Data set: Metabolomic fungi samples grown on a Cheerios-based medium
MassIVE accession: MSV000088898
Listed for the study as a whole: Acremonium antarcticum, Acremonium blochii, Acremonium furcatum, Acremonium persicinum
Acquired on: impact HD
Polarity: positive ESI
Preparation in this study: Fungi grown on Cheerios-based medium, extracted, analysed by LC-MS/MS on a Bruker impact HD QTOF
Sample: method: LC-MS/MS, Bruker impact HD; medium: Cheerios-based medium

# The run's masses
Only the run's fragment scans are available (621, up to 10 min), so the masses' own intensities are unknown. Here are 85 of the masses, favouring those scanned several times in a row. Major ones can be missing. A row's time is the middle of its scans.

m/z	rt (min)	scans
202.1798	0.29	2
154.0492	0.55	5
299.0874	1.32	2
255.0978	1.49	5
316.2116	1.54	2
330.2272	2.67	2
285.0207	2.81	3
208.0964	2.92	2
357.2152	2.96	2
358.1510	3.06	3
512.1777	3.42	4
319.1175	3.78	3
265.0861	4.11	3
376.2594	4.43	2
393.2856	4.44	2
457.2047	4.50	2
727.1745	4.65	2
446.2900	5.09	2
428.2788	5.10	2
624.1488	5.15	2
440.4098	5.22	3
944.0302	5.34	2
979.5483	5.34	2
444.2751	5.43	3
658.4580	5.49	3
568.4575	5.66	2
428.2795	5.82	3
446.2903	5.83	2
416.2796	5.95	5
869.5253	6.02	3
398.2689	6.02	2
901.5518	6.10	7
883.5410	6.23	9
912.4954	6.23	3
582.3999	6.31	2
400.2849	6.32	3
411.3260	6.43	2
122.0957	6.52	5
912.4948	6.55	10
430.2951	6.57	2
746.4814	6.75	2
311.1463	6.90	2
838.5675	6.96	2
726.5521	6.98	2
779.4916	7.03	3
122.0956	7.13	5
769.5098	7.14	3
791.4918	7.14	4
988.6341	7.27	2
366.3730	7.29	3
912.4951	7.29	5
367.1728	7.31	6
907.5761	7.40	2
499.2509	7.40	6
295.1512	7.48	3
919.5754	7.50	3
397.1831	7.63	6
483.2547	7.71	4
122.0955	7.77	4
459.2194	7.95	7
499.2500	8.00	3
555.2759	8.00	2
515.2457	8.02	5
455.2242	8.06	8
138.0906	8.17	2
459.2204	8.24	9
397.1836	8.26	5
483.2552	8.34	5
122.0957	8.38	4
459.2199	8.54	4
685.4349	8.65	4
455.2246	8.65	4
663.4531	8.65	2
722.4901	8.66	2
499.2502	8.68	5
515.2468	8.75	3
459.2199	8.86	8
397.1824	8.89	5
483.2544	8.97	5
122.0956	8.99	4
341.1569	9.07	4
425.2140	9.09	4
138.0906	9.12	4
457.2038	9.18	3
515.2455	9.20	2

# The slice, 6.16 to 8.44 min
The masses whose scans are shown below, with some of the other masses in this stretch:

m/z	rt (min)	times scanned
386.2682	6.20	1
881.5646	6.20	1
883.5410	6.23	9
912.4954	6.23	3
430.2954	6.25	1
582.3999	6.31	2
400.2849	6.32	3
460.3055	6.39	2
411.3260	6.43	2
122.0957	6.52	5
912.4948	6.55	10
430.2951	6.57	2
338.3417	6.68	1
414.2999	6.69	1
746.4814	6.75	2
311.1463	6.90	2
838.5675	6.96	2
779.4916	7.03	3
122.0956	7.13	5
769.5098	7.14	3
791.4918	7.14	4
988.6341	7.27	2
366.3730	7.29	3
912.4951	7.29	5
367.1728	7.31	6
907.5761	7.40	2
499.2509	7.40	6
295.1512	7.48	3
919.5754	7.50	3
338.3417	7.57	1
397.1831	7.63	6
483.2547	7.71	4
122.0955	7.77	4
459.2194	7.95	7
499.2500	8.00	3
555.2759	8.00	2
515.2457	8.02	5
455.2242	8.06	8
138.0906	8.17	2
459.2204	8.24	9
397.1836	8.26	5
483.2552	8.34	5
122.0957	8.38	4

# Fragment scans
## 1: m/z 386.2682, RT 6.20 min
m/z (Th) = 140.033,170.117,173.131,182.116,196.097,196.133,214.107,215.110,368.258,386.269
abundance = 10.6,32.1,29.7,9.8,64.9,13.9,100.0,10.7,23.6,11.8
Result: C24H36NO3+; most likely C24H35NO3 as [M+H]+. No structure assigned.
Peaks:
  140.033: C6H6NO3+
  170.117: C9H16NO2+
  173.131: C13H17+
  182.116: C10H16NO2+
  196.097: C10H14NO3+
  196.133: C11H18NO2+
  368.258: C24H34NO2+ loss of H2O
  386.269: C24H36NO3+ (precursor)

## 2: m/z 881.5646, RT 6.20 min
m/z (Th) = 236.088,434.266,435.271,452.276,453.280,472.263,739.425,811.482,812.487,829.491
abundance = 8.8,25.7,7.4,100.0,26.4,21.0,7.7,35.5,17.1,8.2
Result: Tentatively CCC(C)c1c(O)c(C(=O)C2C3C(C)CC(C)CC3C=CC2C2(C)OC2C)c(O)n1C (C26H39NO4, [2M+Na]+). Another ion of the same compound would help confirm this.
Peaks:
  236.088: C10H15NNaO4+
  739.425: C43H60N2NaO7+
  811.482: C47H68N2NaO8+ loss of C5H10

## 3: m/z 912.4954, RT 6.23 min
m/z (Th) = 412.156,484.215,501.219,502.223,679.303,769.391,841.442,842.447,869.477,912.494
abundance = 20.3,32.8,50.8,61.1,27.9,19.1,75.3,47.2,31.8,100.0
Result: Formula: undetermined. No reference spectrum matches.

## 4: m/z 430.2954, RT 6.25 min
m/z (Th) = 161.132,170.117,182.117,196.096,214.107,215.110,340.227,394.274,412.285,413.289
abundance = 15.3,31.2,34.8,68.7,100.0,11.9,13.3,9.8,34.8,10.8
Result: Appears at about the same time as scan 2, and the two masses fit one molecule, C26H39NO4, as [2M+Na]+ there and [M+H]+ here. [M+H]+ of C26H39NO4; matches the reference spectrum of CCC(C)c1c(O)c(C(=O)C2C3C(C)CC(C)CC3C=CC2C2(C)OC2C)c(O)n1C.
Peaks:
  161.132: C12H17+
  170.117: C9H16NO2+ (*c1c(O)c(C(C)CC)n(C)c1O)
  182.117: C10H16NO2+
  196.096: C10H14NO3+ (*C(=O)c1c(O)c(C(C)CC)n(C)c1O)
  214.107: C10H16NO4+
  340.227: C22H30NO2+ loss of C4H10O2
  394.274: C26H36NO2+ loss of 2 H2O
  412.285: C26H38NO3+ loss of H2O

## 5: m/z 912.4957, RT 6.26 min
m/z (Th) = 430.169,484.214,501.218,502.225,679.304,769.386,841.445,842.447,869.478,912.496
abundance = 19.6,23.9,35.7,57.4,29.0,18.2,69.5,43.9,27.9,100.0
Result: Formula: undetermined. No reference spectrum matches.

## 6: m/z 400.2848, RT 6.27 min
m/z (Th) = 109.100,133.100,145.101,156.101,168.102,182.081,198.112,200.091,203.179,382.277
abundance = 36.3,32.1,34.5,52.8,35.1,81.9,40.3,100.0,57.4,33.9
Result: C25H38NO3+; most likely C25H37NO3 as [M+H]+. No structure assigned.
Peaks:
  109.100: C8H13+
  133.100: C10H13+
  145.101: C11H13+
  156.101: C8H14NO2+
  182.081: C9H12NO3+
  198.112: C10H16NO3+
  203.179: C15H23+

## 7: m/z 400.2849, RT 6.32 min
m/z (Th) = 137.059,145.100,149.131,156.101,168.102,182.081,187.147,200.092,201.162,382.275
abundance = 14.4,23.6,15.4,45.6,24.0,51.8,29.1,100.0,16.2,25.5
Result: C25H38NO3+; most likely C25H37NO3 as [M+H]+. No structure assigned.
Peaks:
  137.059: C8H9O2+
  145.100: C11H13+
  149.131: C11H17+
  156.101: C8H14NO2+
  168.102: C9H14NO2+
  182.081: C9H12NO3+
  187.147: C14H19+
  201.162: C15H21+

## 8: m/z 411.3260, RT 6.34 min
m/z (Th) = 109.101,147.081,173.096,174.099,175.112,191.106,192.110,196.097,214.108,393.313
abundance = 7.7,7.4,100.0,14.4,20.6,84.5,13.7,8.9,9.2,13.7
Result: The ion is C28H43O2+.
Peaks:
  109.101: C8H13+
  147.081: C10H11O+
  173.096: C12H13O+
  175.112: C12H15O+
  191.106: C12H15O2+
  393.313: C28H41O+ loss of H2O

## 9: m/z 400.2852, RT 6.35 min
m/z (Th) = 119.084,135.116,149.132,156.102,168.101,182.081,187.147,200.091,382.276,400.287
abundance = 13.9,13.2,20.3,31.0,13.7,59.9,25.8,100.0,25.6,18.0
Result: C25H38NO3+; most likely C25H37NO3 as [M+H]+. No structure assigned.
Peaks:
  135.116: C10H15+
  149.132: C11H17+
  156.102: C8H14NO2+
  168.101: C9H14NO2+
  182.081: C9H12NO3+
  187.147: C14H19+
  400.287: C25H38NO3+ (precursor)

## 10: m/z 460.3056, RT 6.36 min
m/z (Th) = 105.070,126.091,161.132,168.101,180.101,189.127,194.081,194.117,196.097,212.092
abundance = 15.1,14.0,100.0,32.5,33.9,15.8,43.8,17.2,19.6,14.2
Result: Best ion formula, uncertain: C27H42NO5+.
Peaks:
  105.070: C8H9+
  126.091: C7H12NO+
  161.132: C12H17+
  168.101: C9H14NO2+
  180.101: C10H14NO2+
  189.127: C13H17O+
  194.081: C10H12NO3+
  194.117: C11H16NO2+
  196.097: C10H14NO3+
  212.092: C10H14NO4+

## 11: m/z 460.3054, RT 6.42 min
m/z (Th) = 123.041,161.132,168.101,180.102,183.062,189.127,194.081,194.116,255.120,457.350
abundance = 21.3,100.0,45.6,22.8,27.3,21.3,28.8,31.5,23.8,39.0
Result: Low-mass fragments fit 161.132 C12H17+. Formula: undetermined. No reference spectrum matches.

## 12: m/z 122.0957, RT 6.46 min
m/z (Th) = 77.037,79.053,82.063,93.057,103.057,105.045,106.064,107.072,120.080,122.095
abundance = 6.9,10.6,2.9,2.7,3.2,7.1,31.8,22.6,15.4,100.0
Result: C8H12N+; most likely C8H11N as [M+H]+. No structure assigned.
Peaks:
  106.064: C7H8N+ loss of CH4
  107.072: C7H9N+•
  122.095: C8H12N+ (precursor)
Possible structures for C8H11N [M+H]+ (probability):
  2,4,6-Trimethylpyridine, Cc1cc(C)nc(C)c1: 21%
  3,5-Xylidine, Cc1cc(C)cc(N)c1: 4%
  2,3-Xylidine, Cc1cccc(N)c1C: 3%
  2,4-Dimethylaniline, Cc1ccc(N)c(C)c1: 3%
  none of these: 69%

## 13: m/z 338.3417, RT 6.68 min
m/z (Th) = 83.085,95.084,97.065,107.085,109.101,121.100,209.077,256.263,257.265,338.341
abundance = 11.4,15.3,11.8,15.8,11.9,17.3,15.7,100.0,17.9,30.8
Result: The ion is C22H44NO+.
Peaks:
  83.085: C6H11+
  97.065: C6H9O+
  107.085: C8H11+
  109.101: C8H13+
  121.100: C9H13+
  256.263: C16H34NO+ loss of C6H10
  338.341: C22H44NO+ (precursor)

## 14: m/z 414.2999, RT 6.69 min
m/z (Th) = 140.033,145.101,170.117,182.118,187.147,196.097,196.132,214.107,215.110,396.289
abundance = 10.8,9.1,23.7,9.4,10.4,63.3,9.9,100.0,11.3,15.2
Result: C26H40NO3+; most likely C26H39NO3 as [M+H]+. No structure assigned.
Peaks:
  140.033: C6H6NO3+
  145.101: C11H13+
  170.117: C9H16NO2+
  182.118: C10H16NO2+
  187.147: C14H19+
  196.097: C10H14NO3+
  196.132: C11H18NO2+
  396.289: C26H38NO2+ loss of H2O
Possible structures for C26H39NO3 [M+H]+ (probability):
  CC=C(C)C1C=CC2CC(C)CC(C)C2C1C(O)=C1C(=O)C(C(C)CC)N(C)C1=O: 28%
  Trichobotrysin E, CC=C(C)C1C(C)=CC2CCCC(C)C2C1C(O)=C1C(=O)C(C(C)CC)N(C)C1=O: 17%
  none of these: 55%

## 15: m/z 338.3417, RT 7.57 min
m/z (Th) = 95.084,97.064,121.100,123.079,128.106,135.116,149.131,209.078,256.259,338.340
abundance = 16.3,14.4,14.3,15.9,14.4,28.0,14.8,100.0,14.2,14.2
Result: Best ion formula, uncertain: C22H44NO+. The call may need more than this one scan.

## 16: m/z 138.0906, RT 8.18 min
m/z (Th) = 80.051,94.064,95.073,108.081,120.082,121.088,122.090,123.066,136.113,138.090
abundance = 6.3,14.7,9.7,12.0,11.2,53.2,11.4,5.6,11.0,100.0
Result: C8H12NO+; most likely C8H11NO as [M+H]+. No structure assigned.
Peaks:
  94.064: C6H8N+ loss of C2H4O
  108.081: C7H10N+ loss of CH2O
  121.088: C8H11N+•
  138.090: C8H12NO+ (precursor)

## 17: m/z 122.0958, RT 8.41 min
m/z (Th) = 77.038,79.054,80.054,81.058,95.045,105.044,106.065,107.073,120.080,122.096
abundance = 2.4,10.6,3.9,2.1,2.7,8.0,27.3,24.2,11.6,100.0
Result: The ion is C8H12N+.
Peaks:
  77.038: C6H5+ loss of C2H7N
  79.054: C6H7+ loss of C2H5N
  106.065: C7H8N+ loss of CH4
  107.073: C7H9N+•
  122.096: C8H12N+ (precursor)

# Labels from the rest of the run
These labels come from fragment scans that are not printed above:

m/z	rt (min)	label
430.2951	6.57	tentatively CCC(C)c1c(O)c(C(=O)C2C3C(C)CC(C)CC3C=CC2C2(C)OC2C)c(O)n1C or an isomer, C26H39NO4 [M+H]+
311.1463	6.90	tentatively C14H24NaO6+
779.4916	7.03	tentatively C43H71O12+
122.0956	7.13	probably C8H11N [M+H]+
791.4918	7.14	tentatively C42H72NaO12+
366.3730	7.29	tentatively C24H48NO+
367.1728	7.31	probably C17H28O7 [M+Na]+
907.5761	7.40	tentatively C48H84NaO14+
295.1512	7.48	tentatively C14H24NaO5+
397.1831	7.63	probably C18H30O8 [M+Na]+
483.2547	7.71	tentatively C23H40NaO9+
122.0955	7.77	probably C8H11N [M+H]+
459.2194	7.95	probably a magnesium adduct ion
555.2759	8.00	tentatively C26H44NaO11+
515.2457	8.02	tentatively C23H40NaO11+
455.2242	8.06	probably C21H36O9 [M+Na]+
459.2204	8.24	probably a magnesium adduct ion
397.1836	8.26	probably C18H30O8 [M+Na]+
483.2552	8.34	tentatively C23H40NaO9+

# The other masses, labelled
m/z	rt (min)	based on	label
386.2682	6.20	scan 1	probably C24H35NO3 [M+H]+
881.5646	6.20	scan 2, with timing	probably [2M+Na]+ of the molecule that gives 430.2954 (C26H39NO4)
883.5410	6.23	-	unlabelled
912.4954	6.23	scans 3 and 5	unlabelled
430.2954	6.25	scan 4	putatively CCC(C)c1c(O)c(C(=O)C2C3C(C)CC(C)CC3C=CC2C2(C)OC2C)c(O)n1C, C26H39NO4 [M+H]+
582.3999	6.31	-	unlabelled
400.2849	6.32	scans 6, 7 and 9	probably C25H37NO3 [M+H]+
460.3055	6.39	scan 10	tentatively C27H42NO5+
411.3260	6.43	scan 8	C28H43O2+
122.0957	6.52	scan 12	probably C8H11N [M+H]+
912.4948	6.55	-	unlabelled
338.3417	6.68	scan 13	C22H44NO+
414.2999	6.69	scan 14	probably C26H39NO3 [M+H]+
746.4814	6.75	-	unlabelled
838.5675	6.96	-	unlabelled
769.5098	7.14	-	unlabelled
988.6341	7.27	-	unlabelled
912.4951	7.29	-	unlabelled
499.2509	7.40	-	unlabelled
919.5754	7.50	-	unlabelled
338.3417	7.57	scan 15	tentatively C22H44NO+
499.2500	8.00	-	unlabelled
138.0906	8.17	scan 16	probably C8H11NO [M+H]+
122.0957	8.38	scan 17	C8H12N+

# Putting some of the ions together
- At 6.25 min, 2 masses probably come from one molecule, putatively CCC(C)c1c(O)c(C(=O)C2C3C(C)CC(C)CC3C=CC2C2(C)OC2C)c(O)n1C (C26H39NO4): 430.2954 [M+H]+ and 881.5646 [2M+Na]+.